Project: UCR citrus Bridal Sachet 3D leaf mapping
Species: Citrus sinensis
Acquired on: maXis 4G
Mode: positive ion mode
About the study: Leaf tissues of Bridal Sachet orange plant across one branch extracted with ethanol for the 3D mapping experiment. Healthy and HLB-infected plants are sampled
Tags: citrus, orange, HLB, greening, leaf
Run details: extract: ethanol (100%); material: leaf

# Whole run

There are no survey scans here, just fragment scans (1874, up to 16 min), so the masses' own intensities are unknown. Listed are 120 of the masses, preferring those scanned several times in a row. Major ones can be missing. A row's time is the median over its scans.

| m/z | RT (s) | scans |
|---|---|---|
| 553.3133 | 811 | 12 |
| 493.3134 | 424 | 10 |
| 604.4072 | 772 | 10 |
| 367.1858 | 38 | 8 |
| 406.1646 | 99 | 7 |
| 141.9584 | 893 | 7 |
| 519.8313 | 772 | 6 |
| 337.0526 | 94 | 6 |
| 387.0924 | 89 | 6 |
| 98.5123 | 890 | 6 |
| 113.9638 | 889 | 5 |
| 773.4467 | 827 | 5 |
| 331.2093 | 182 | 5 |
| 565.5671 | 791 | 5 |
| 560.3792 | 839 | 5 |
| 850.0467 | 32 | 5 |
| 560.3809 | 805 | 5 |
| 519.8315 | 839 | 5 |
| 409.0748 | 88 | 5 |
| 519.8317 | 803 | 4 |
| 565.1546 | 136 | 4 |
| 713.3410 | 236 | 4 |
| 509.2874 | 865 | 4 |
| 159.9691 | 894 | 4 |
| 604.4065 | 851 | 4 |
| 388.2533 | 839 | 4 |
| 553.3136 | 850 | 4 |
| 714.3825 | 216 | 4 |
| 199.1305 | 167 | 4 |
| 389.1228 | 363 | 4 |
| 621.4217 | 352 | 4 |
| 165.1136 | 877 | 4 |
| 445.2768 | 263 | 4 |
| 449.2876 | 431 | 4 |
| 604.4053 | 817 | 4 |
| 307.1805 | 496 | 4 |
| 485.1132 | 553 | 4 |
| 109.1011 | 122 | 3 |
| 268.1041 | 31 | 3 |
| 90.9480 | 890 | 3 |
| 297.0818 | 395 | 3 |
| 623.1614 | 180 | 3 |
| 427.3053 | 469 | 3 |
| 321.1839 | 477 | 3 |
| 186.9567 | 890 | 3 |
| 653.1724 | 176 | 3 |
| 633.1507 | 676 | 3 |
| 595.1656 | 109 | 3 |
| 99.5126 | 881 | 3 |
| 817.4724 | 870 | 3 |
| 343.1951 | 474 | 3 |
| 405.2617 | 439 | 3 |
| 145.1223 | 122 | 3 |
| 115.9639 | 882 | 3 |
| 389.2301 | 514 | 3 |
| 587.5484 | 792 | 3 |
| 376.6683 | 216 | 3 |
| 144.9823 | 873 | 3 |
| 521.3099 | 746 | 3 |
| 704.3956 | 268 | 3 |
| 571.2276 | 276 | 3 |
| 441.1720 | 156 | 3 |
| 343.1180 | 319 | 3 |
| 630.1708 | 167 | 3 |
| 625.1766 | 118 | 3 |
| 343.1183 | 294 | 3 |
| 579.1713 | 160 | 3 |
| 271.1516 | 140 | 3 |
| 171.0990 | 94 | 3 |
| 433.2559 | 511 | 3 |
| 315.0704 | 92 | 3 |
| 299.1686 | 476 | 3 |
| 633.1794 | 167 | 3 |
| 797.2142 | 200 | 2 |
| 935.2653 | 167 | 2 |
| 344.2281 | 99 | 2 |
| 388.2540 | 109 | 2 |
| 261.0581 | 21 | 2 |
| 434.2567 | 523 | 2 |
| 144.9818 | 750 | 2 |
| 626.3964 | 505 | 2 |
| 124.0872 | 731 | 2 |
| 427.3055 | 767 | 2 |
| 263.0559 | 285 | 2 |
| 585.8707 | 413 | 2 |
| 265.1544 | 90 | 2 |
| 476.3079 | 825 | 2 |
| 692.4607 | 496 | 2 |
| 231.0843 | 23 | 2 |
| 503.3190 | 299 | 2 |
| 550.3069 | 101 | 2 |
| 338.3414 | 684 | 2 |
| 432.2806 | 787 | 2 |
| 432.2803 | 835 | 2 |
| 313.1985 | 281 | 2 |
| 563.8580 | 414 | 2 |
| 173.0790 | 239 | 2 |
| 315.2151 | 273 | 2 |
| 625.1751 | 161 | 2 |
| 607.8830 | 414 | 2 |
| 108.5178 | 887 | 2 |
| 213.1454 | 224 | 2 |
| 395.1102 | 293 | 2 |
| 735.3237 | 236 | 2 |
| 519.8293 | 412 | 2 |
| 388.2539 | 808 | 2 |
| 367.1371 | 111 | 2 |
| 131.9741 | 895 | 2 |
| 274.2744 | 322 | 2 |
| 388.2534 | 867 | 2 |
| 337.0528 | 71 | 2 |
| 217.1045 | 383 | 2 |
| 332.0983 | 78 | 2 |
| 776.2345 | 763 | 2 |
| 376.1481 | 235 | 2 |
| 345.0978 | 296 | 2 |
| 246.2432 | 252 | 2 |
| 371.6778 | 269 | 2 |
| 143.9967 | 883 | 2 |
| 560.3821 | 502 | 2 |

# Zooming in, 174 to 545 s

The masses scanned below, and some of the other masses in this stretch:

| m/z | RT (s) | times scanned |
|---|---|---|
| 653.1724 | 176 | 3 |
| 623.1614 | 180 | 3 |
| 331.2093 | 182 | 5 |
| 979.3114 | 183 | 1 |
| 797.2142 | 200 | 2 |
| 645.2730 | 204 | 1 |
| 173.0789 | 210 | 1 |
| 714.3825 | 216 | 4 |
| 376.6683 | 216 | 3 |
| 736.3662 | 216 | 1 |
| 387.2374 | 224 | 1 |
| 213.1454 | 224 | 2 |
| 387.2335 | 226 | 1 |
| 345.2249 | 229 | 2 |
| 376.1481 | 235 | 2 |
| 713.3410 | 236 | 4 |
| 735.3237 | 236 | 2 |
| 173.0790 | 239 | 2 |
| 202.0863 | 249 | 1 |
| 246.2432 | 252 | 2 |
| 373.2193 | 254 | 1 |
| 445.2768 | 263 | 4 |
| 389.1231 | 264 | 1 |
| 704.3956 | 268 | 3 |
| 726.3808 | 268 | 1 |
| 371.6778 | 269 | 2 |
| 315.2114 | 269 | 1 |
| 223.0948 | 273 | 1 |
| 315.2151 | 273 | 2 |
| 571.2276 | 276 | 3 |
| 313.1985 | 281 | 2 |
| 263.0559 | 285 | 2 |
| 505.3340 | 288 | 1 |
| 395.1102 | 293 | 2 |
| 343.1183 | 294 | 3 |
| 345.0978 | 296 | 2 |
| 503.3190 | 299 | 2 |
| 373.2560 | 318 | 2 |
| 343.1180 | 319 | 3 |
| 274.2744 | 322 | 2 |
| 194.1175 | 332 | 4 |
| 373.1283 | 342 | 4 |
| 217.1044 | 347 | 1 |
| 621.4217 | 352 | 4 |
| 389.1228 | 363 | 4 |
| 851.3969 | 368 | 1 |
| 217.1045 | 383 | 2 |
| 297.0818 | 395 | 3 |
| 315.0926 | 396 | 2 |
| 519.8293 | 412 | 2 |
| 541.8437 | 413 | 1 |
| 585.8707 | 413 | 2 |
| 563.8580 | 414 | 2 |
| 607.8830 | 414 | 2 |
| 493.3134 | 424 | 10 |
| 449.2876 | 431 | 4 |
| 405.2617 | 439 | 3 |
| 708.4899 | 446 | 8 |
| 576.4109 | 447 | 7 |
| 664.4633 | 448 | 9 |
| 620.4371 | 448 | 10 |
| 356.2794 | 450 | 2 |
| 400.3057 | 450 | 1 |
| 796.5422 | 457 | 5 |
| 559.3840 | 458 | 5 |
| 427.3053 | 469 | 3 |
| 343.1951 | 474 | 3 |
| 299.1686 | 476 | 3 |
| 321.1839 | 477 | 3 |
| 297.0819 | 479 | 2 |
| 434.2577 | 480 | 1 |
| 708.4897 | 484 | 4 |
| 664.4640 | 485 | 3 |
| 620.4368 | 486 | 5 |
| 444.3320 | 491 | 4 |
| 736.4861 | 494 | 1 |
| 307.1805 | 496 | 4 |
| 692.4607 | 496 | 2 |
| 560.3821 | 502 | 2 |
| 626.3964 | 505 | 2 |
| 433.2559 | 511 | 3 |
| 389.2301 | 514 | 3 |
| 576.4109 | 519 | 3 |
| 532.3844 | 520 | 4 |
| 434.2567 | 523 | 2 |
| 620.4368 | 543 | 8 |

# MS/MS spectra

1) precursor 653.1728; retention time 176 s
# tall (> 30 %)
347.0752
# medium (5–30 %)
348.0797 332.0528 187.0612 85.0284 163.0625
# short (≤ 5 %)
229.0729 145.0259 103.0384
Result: Composition C29H33O17+; not identified further.
Peak formulas, by exact mass: 347.0752 C17H15O8+; 187.0612 C8H11O5+; 85.0284 C4H5O2+

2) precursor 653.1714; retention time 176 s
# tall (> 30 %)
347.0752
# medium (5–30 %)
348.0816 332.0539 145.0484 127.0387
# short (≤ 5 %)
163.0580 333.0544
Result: Composition C29H33O17+; not identified further.
Peak formulas, by exact mass: 347.0752 C17H15O8+; 145.0484 C6H9O4+; 127.0387 C6H7O3+

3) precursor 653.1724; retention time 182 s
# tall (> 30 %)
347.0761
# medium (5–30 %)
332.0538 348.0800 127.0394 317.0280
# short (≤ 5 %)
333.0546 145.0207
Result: Composition C29H33O17+; not identified further.
Peak formulas, by exact mass: 347.0761 C17H15O8+; 317.0280 C15H9O8+; 127.0394 C6H7O3+

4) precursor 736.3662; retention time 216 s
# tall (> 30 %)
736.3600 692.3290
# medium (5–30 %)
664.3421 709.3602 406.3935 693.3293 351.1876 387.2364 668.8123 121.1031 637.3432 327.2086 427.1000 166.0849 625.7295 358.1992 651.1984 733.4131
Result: Likely formula C35H51N7O9 ([M+Na]+, ion C35H51N7NaO9+). Likely class: Carboxylic acids and derivatives. This ion alone may not settle the call.
Peak formulas, by exact mass: 736.3600 C35H51N7NaO9+ (precursor); 166.0849 C9H12NO2+

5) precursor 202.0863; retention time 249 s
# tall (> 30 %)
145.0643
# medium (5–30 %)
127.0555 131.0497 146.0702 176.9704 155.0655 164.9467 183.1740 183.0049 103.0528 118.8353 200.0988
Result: Composition C12H12NO2+; not identified further.
Peak formulas, by exact mass: 145.0643 C10H9O+ (C2H3NO lost); 131.0497 C9H7O+ (C3H5NO lost); 103.0528 C8H7+ (C4H5NO2 lost)

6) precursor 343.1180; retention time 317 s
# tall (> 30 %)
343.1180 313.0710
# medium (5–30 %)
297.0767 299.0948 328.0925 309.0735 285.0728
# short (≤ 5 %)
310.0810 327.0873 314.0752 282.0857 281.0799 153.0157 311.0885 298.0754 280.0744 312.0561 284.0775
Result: Tentative: Scutellarein tetramethyl ether (C19H18O6, [M+H]+), COc1c(OC)c(OC)cc2oc(-c3ccc(OC)cc3)cc(=O)c12, or a close isomer.
Peak formulas, by exact mass: 343.1180 C19H19O6+ (precursor); 327.0873 C18H15O6+ (CH4 lost); 313.0710 C17H13O6+ (C2H6 lost); 311.0885 C18H15O5+ (CH4O lost); 309.0735 C18H13O5+; 297.0767 C17H13O5+ (C2H6O lost); 285.0728 C16H13O5+ (C3H6O lost); 281.0799 C17H13O4+ (C2H6O2 lost)

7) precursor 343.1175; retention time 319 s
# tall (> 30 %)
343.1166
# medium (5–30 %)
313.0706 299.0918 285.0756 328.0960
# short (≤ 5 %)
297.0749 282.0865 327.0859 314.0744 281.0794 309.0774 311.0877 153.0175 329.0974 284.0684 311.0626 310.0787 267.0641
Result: Formula C19H18O6, ion [M+H]+. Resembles Scutellarein tetramethyl ether (COc1ccc(-c2cc(=O)c3c(OC)c(OC)c(OC)cc3o2)cc1) but not peak for peak; possibly an isomer.
Peak formulas, by exact mass: 343.1166 C19H19O6+ (precursor); 327.0859 C18H15O6+ (CH4 lost); 313.0706 C17H13O6+ (C2H6 lost); 311.0877 C18H15O5+ (CH4O lost); 309.0774 C18H13O5+; 299.0918 C17H15O5+ (C2H4O lost); 297.0749 C17H13O5+ (C2H6O lost); 285.0756 C16H13O5+ (C3H6O lost); 281.0794 C17H13O4+ (C2H6O2 lost); 267.0641 C16H11O4+ (C3H8O2 lost); 153.0175 C7H5O4+

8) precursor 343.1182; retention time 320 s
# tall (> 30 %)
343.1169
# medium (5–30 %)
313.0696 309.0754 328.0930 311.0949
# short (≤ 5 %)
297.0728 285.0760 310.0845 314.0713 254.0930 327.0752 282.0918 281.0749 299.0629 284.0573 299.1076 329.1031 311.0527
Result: Likely formula C19H18O6 ([M+H]+, ion C19H19O6+).
Peak formulas, by exact mass: 343.1169 C19H19O6+ (precursor); 329.1031 C18H17O6+ (CH2 lost); 313.0696 C17H13O6+ (C2H6 lost); 309.0754 C18H13O5+; 297.0728 C17H13O5+ (C2H6O lost); 285.0760 C16H13O5+ (C3H6O lost)

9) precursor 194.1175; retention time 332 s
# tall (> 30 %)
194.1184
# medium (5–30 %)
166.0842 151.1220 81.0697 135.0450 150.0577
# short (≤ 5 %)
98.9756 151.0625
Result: Likely formula C11H15NO2 ([M+H]+, ion C11H16NO2+).
Peak formulas, by exact mass: 194.1184 C11H16NO2+ (precursor); 166.0842 C9H12NO2+ (C2H4 lost); 135.0450 C8H7O2+ (C3H9N lost); 81.0697 C6H9+

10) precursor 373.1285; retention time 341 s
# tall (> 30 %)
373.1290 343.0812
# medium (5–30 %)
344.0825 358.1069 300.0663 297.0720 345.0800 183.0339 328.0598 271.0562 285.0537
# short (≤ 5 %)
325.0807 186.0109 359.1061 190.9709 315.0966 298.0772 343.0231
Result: Likely formula C20H20O7 ([M+H]+, ion C20H21O7+).
Peak formulas, by exact mass: 373.1290 C20H21O7+ (precursor); 343.0812 C18H15O7+ (C2H6 lost); 297.0720 C17H13O5+ (C3H8O2 lost)
Possible structures for C20H20O7 [M+H]+ (probability): Tangeritin, COc1ccc(-c2cc(=O)c3c(OC)c(OC)c(OC)c(OC)c3o2)cc1 0.25; Auranetin, COc1ccc(-c2oc3c(OC)c(OC)c(OC)cc3c(=O)c2OC)cc1 0.05; 3,5,6,7,8-Pentamethoxyflavone, COc1c(OC)c(OC)c2c(=O)c(OC)c(-c3ccccc3)oc2c1OC 0.04; none of these 0.66

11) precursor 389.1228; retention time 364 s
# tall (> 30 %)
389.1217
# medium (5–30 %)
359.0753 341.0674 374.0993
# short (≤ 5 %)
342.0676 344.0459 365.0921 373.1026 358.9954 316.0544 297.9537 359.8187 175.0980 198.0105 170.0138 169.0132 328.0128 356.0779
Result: Likely formula C20H20O8 ([M+H]+, ion C20H21O8+).
Peak formulas, by exact mass: 389.1217 C20H21O8+ (precursor); 359.0753 C18H15O8+ (C2H6 lost); 341.0674 C18H13O7+; 169.0132 C7H5O5+

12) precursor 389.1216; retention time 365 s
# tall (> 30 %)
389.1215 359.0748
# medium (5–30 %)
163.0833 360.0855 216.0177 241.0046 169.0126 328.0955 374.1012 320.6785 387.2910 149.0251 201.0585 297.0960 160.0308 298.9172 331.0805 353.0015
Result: Likely formula C20H20O8 ([M+H]+, ion C20H21O8+). Likely class: Flavonoids.
Peak formulas, by exact mass: 389.1215 C20H21O8+ (precursor); 359.0748 C18H15O8+ (C2H6 lost); 331.0805 C17H15O7+ (C3H6O lost); 297.0960 C14H17O7+ (C6H4O lost); 201.0585 C5H13O8+; 169.0126 C7H5O5+
Possible structures for C20H20O8 [M+H]+ (probability): 5-Demethylnobiletin, COc1ccc(-c2cc(=O)c3c(O)c(OC)c(OC)c(OC)c3o2)cc1OC 0.22; UNII-8YB4C23QVN, COc1ccc(-c2cc(=O)c3c(OC)c(OC)c(O)c(OC)c3o2)cc1OC 0.05; none of these 0.73

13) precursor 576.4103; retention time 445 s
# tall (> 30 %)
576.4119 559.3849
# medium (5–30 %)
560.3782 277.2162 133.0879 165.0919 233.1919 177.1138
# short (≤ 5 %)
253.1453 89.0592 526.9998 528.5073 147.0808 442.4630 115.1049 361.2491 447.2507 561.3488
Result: Composition C30H58NO9+; not identified further.
Peak formulas, by exact mass: 576.4119 C30H58NO9+ (precursor); 560.3782 C29H54NO9+ (CH4 lost); 559.3849 C30H55O9+ (NH3 lost); 277.2162 C18H29O2+; 165.0919 C10H13O2+; 147.0808 C10H11O+; 89.0592 C4H9O2+

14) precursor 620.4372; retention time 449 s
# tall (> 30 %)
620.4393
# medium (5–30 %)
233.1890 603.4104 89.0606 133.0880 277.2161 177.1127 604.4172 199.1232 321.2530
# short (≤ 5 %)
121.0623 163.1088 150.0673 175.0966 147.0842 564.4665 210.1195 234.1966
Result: Composition C32H62NO10+; not identified further.
Peak formulas, by exact mass: 620.4393 C32H62NO10+ (precursor); 603.4104 C32H59O10+ (NH3 lost); 277.2161 C18H29O2+; 233.1890 C16H25O+; 177.1127 C8H17O4+; 175.0966 C8H15O4+; 89.0606 C4H9O2+

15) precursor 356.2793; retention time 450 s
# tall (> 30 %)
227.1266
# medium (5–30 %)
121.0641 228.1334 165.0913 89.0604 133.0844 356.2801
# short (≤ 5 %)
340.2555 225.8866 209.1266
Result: Likely formula C20H34O4 ([M+NH4]+, ion C20H38NO4+).
Peak formulas, by exact mass: 356.2801 C20H38NO4+ (precursor); 227.1266 C12H19O4+; 165.0913 C10H13O2+; 121.0641 C8H9O+
Possible structures for C20H34O4 [M+NH4]+ (probability): CC(C)(C)CC(C)(C)c1ccc(OCCOCCOCCO)cc1 0.56; none of these 0.44

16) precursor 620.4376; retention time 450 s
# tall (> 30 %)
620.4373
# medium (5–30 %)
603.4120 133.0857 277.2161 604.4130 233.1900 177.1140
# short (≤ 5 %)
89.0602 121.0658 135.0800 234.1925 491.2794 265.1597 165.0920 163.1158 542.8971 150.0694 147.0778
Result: Composition C32H62NO10+; not identified further.
Peak formulas, by exact mass: 620.4373 C32H62NO10+ (precursor); 603.4120 C32H59O10+ (NH3 lost); 491.2794 C24H43O10+; 277.2161 C18H29O2+; 265.1597 C19H21O+; 233.1900 C16H25O+; 135.0800 C9H11O+; 133.0857 C6H13O3+; 121.0658 C8H9O+; 89.0602 C4H9O2+

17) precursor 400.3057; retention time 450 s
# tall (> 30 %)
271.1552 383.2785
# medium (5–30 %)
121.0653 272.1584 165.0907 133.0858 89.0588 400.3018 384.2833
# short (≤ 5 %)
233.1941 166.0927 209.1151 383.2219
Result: Composition C22H42NO5+; not identified further. Likely class: Benzene and substituted derivatives.
Peak formulas, by exact mass: 400.3018 C22H42NO5+ (precursor); 383.2785 C22H39O5+ (NH3 lost); 271.1552 C14H23O5+; 165.0907 C10H13O2+; 121.0653 C8H9O+

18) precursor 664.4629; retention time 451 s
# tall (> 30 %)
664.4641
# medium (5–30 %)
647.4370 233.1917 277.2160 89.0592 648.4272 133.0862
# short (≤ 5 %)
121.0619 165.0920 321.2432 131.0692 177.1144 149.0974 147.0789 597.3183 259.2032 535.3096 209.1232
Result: Composition C34H66NO11+; not identified further.
Peak formulas, by exact mass: 664.4641 C34H66NO11+ (precursor); 648.4272 C33H62NO11+ (CH4 lost); 647.4370 C34H63O11+ (NH3 lost); 535.3096 C26H47O11+; 321.2432 C20H33O3+; 277.2160 C18H29O2+; 259.2032 C18H27O+; 165.0920 C10H13O2+; 147.0789 C10H11O+; 133.0862 C6H13O3+; 131.0692 C6H11O3+; 89.0592 C4H9O2+

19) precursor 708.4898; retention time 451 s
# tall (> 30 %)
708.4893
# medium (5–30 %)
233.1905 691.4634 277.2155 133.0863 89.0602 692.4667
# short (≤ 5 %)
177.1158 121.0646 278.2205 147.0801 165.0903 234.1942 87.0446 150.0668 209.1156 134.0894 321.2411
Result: Composition C36H70NO12+; not identified further.
Peak formulas, by exact mass: 708.4893 C36H70NO12+ (precursor); 691.4634 C36H67O12+ (NH3 lost); 321.2411 C20H33O3+; 277.2155 C18H29O2+; 233.1905 C16H25O+; 209.1156 C12H17O3+; 165.0903 C10H13O2+; 147.0801 C10H11O+; 133.0863 C6H13O3+; 121.0646 C8H9O+; 89.0602 C4H9O2+; 87.0446 C4H7O2+

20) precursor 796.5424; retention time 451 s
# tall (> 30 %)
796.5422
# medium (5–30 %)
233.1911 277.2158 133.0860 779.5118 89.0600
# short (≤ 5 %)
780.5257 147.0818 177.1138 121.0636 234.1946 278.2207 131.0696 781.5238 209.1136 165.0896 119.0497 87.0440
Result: Composition C40H78NO14+; not identified further.
Peak formulas, by exact mass: 796.5422 C40H78NO14+ (precursor); 779.5118 C40H75O14+ (NH3 lost); 277.2158 C18H29O2+; 233.1911 C16H25O+; 165.0896 C10H13O2+; 133.0860 C6H13O3+; 131.0696 C6H11O3+; 121.0636 C8H9O+; 119.0497 C8H7O+; 89.0600 C4H9O2+; 87.0440 C4H7O2+

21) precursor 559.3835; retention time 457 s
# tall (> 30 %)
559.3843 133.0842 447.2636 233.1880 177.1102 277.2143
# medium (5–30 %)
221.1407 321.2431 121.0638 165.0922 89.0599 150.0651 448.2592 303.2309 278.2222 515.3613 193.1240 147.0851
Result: Likely formula C30H54O9 ([M+H]+, ion C30H55O9+).
Peak formulas, by exact mass: 559.3843 C30H55O9+ (precursor); 321.2431 C20H33O3+; 303.2309 C20H31O2+; 277.2143 C18H29O2+; 233.1880 C16H25O+; 177.1102 C8H17O4+; 133.0842 C6H13O3+; 121.0638 C8H9O+; 89.0599 C4H9O2+
Possible structures for C30H54O9 [M+H]+ (probability): Anapoe-X-114, CC(C)(C)CC(C)(C)c1ccc(OCCOCCOCCOCCOCCOCCOCCOCCO)cc1 0.46; none of these 0.54

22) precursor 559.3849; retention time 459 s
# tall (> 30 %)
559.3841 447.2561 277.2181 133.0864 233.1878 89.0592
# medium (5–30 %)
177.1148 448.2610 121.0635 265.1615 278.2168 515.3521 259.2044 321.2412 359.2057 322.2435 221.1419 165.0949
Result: Likely formula C30H54O9 ([M+H]+, ion C30H55O9+).
Peak formulas, by exact mass: 559.3841 C30H55O9+ (precursor); 515.3521 C28H51O8+ (C2H4O lost); 447.2561 C22H39O9+; 359.2057 C18H31O7+; 321.2412 C20H33O3+; 265.1615 C12H25O6+; 259.2044 C18H27O+; 233.1878 C16H25O+; 133.0864 C6H13O3+; 121.0635 C8H9O+; 89.0592 C4H9O2+
Possible structures for C30H54O9 [M+H]+ (probability): Anapoe-X-114, CC(C)(C)CC(C)(C)c1ccc(OCCOCCOCCOCCOCCOCCOCCOCCO)cc1 0.46; none of these 0.54

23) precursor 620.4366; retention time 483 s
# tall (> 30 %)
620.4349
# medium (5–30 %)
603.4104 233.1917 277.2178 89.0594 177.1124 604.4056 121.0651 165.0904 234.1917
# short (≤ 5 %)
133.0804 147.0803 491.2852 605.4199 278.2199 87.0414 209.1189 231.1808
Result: Composition C32H62NO10+; not identified further.
Peak formulas, by exact mass: 620.4349 C32H62NO10+ (precursor); 604.4056 C31H58NO10+ (CH4 lost); 603.4104 C32H59O10+ (NH3 lost); 491.2852 C24H43O10+; 277.2178 C18H29O2+; 177.1124 C8H17O4+; 165.0904 C10H13O2+; 147.0803 C10H11O+; 121.0651 C8H9O+; 89.0594 C4H9O2+

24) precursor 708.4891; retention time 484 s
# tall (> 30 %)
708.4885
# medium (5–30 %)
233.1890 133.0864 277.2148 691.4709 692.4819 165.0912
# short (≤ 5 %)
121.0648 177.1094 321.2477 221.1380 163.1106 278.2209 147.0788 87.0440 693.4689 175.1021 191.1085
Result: Composition C36H70NO12+; not identified further.
Peak formulas, by exact mass: 708.4885 C36H70NO12+ (precursor); 277.2148 C18H29O2+; 233.1890 C16H25O+; 221.1380 C10H21O5+; 165.0912 C10H13O2+; 163.1106 C11H15O+; 147.0788 C10H11O+; 133.0864 C6H13O3+; 121.0648 C8H9O+; 87.0440 C4H7O2+

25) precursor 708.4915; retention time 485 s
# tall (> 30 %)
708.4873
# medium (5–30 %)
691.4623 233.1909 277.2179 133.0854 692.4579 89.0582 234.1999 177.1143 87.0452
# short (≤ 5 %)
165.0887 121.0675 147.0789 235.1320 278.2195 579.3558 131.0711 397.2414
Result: Composition C36H70NO12+; not identified further.
Peak formulas, by exact mass: 708.4873 C36H70NO12+ (precursor); 692.4579 C35H66NO12+ (CH4 lost); 691.4623 C36H67O12+ (NH3 lost); 397.2414 C18H37O9+; 277.2179 C18H29O2+; 235.1320 C14H19O3+; 233.1909 C16H25O+; 147.0789 C10H11O+; 133.0854 C6H13O3+; 131.0711 C6H11O3+; 89.0582 C4H9O2+; 87.0452 C4H7O2+

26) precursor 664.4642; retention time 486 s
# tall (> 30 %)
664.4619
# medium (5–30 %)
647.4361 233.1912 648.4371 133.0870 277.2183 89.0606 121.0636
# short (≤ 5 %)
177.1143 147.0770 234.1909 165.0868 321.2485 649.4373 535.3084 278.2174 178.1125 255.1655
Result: Composition C34H66NO11+; not identified further.
Peak formulas, by exact mass: 664.4619 C34H66NO11+ (precursor); 647.4361 C34H63O11+ (NH3 lost); 535.3084 C26H47O11+; 233.1912 C16H25O+; 121.0636 C8H9O+; 89.0606 C4H9O2+

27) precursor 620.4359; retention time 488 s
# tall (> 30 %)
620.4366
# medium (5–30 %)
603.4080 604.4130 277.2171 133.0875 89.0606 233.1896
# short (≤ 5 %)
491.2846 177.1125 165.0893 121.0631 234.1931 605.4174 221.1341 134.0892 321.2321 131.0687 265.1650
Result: Composition C32H62NO10+; not identified further.
Peak formulas, by exact mass: 620.4366 C32H62NO10+ (precursor); 603.4080 C32H59O10+ (NH3 lost); 491.2846 C24H43O10+; 277.2171 C18H29O2+; 265.1650 C12H25O6+; 233.1896 C16H25O+; 177.1125 C8H17O4+; 165.0893 C10H13O2+; 131.0687 C6H11O3+; 121.0631 C8H9O+; 89.0606 C4H9O2+

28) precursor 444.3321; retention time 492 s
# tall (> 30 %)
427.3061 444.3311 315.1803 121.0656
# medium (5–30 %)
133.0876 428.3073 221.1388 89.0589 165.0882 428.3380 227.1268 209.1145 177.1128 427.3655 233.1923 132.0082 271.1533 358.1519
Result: Composition C24H46NO6+; not identified further. Likely class: Benzene and substituted derivatives.
Peak formulas, by exact mass: 444.3311 C24H46NO6+ (precursor); 427.3061 C24H43O6+ (NH3 lost); 315.1803 C16H27O6+; 271.1533 C14H23O5+; 227.1268 C12H19O4+; 209.1145 C12H17O3+; 121.0656 C8H9O+

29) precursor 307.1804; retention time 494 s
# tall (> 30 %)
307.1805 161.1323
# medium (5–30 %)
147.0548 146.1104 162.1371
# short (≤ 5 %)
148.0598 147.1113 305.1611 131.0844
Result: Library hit: Fenazaquin; C20H22N2O; [M+H]+; CC(C)(C)c1ccc(CCOc2ncnc3ccccc23)cc1.
Peak formulas, by exact mass: 307.1805 C20H23N2O+ (precursor); 161.1323 C12H17+ (*CCc1ccc(C(C)(C)C)cc1); 147.0548 C8H7N2O+ (*Oc1ncnc2ccccc12); 131.0844 C10H11+

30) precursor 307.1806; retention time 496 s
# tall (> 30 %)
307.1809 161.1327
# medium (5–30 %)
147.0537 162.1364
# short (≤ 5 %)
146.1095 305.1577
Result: Composition C20H23N2O+; not identified further. Likely class: Diazanaphthalenes.
Peak formulas, by exact mass: 307.1809 C20H23N2O+ (precursor); 161.1327 C12H17+; 147.0537 C8H7N2O+

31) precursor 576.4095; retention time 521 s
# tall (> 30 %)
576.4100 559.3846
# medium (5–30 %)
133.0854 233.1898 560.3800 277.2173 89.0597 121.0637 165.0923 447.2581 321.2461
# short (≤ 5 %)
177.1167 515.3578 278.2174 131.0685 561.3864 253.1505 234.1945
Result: Composition C30H58NO9+; not identified further.
Peak formulas, by exact mass: 576.4100 C30H58NO9+ (precursor); 560.3800 C29H54NO9+ (CH4 lost); 559.3846 C30H55O9+ (NH3 lost); 515.3578 C28H51O8+ (C2H7NO lost); 447.2581 C22H39O9+; 277.2173 C18H29O2+; 233.1898 C16H25O+; 133.0854 C6H13O3+; 131.0685 C6H11O3+; 121.0637 C8H9O+; 89.0597 C4H9O2+

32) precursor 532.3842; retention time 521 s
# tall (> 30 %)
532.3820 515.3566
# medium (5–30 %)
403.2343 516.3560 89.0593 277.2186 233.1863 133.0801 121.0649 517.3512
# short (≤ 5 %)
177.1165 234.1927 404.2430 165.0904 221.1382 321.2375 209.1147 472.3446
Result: Composition C28H54NO8+; not identified further. Likely class: Benzene and substituted derivatives.
Peak formulas, by exact mass: 532.3820 C28H54NO8+ (precursor); 516.3560 C27H50NO8+ (CH4 lost); 515.3566 C28H51O8+ (NH3 lost); 403.2343 C20H35O8+; 165.0904 C10H13O2+; 121.0649 C8H9O+

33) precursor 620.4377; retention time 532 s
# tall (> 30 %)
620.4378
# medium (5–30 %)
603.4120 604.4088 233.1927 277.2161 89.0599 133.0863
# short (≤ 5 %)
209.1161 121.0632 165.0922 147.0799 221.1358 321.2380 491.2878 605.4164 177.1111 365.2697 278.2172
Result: Composition C32H62NO10+; not identified further.
Peak formulas, by exact mass: 620.4378 C32H62NO10+ (precursor); 604.4088 C31H58NO10+ (CH4 lost); 603.4120 C32H59O10+ (NH3 lost); 491.2878 C24H43O10+; 277.2161 C18H29O2+; 221.1358 C10H21O5+; 209.1161 C12H17O3+; 177.1111 C8H17O4+; 147.0799 C10H11O+; 133.0863 C6H13O3+; 121.0632 C8H9O+; 89.0599 C4H9O2+

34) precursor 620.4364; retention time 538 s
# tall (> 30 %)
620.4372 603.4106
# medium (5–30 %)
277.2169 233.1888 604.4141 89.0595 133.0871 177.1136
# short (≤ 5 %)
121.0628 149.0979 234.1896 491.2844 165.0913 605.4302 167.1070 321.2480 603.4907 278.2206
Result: Composition C32H62NO10+; not identified further.
Peak formulas, by exact mass: 620.4372 C32H62NO10+ (precursor); 603.4106 C32H59O10+ (NH3 lost); 491.2844 C24H43O10+; 277.2169 C18H29O2+; 233.1888 C16H25O+; 167.1070 C10H15O2+; 165.0913 C10H13O2+; 121.0628 C8H9O+; 89.0595 C4H9O2+

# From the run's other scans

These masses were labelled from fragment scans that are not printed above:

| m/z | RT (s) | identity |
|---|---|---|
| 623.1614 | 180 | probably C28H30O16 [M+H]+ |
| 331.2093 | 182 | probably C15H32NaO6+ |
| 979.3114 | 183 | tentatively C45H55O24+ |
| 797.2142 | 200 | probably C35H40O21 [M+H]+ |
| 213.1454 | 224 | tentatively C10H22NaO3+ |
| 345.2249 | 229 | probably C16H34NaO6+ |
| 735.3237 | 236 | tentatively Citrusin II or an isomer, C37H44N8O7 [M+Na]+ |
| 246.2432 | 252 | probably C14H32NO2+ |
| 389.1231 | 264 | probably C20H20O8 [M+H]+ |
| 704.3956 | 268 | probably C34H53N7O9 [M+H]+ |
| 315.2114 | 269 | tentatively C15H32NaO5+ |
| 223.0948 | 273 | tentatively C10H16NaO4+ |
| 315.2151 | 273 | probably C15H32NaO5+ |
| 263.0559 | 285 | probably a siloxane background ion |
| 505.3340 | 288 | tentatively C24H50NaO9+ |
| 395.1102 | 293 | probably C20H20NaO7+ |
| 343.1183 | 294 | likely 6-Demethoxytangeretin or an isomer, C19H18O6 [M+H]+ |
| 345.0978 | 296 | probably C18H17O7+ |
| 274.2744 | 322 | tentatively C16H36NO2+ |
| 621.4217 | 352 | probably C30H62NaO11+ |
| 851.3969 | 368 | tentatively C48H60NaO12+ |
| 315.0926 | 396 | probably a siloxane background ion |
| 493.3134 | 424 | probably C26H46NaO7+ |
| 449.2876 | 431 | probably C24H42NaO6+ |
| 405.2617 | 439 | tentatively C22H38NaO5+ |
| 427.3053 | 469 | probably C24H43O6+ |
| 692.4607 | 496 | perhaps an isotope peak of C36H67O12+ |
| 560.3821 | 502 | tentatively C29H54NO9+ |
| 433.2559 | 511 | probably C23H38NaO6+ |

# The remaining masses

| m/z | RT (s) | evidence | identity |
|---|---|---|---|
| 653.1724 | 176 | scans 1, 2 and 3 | C29H33O17+ |
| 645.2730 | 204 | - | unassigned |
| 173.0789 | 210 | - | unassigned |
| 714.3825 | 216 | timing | probably [M+H]+ of the molecule that gives 736.3662 (C35H51N7O9) |
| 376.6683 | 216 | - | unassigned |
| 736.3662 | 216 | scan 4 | probably C35H51N7O9 [M+Na]+ |
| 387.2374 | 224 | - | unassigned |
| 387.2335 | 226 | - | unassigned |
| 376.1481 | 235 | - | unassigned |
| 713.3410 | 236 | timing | probably [M+H]+ of the molecule that gives 735.3237 (tentatively Citrusin II or an isomer) |
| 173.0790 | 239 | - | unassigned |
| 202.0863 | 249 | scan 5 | C12H12NO2+ |
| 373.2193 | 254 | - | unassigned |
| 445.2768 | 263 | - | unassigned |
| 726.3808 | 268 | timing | probably [M+Na]+ of the molecule that gives 704.3956 (C34H53N7O9) |
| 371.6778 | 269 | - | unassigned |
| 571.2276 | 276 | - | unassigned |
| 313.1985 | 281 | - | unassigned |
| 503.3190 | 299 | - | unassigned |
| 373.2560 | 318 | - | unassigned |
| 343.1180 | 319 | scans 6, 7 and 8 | tentatively Scutellarein tetramethyl ether or an isomer, C19H18O6 [M+H]+ |
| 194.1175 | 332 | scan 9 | probably C11H15NO2 [M+H]+ |
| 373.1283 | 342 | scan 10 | probably C20H20O7 [M+H]+ |
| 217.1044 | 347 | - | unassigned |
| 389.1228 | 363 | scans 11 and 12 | probably C20H20O8 [M+H]+ |
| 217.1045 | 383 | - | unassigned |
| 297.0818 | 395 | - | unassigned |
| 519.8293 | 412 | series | probably a PEG-type polymer or detergent, in a series 44.026 Da apart in neutral mass |
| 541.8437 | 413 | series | probably a PEG-type polymer or detergent, in a series 44.026 Da apart in neutral mass |
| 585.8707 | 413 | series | probably a PEG-type polymer or detergent, in a series 44.026 Da apart in neutral mass |
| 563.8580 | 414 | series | probably a PEG-type polymer or detergent, in a series 44.026 Da apart in neutral mass |
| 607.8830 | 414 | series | probably a PEG-type polymer or detergent, in a series 44.026 Da apart in neutral mass |
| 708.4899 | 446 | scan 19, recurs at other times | C36H70NO12+ (perhaps background, or a peak's tail) |
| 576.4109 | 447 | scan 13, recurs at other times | C30H58NO9+ (perhaps background, or a peak's tail) |
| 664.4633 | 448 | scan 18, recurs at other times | C34H66NO11+ (perhaps background, or a peak's tail) |
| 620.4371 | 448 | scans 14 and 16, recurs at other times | C32H62NO10+ (perhaps background, or a peak's tail) |
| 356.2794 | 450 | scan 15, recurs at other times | probably C20H34O4 [M+NH4]+ (perhaps background, or a peak's tail) |
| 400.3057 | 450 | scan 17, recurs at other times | C22H42NO5+ (perhaps background, or a peak's tail) |
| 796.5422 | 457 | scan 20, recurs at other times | C40H78NO14+ (perhaps background, or a peak's tail) |
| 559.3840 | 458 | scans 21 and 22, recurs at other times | probably C30H54O9 [M+H]+ (perhaps background, or a peak's tail) |
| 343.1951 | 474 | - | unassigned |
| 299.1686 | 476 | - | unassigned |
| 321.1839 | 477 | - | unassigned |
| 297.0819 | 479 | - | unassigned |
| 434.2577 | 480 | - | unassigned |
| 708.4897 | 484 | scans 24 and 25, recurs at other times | C36H70NO12+ (perhaps background, or a peak's tail) |
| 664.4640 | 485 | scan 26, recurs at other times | C34H66NO11+ (perhaps background, or a peak's tail) |
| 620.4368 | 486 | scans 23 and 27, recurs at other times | C32H62NO10+ (perhaps background, or a peak's tail) |
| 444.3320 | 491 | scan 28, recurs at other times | C24H46NO6+ (perhaps background, or a peak's tail) |
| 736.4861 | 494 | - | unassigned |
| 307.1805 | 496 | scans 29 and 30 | putatively Fenazaquin, C20H22N2O [M+H]+ |
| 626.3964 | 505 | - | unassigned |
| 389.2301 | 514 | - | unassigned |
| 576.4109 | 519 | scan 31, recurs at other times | C30H58NO9+ (perhaps background, or a peak's tail) |
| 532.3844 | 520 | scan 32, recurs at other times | C28H54NO8+ (perhaps background, or a peak's tail) |
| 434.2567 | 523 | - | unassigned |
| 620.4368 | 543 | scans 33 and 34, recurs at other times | C32H62NO10+ (perhaps background, or a peak's tail) |

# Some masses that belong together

- At 216 s, 2 masses probably come from one molecule, C35H51N7O9: 736.3662 [M+Na]+ and 714.3825 [M+H]+.
- At 236 s, 2 masses probably come from one molecule, tentatively Citrusin II or an isomer (C37H44N8O7): 735.3237 [M+Na]+ and 713.3410 [M+H]+.
- At 268 s, 2 masses probably come from one molecule, C34H53N7O9: 704.3956 [M+H]+ and 726.3808 [M+Na]+.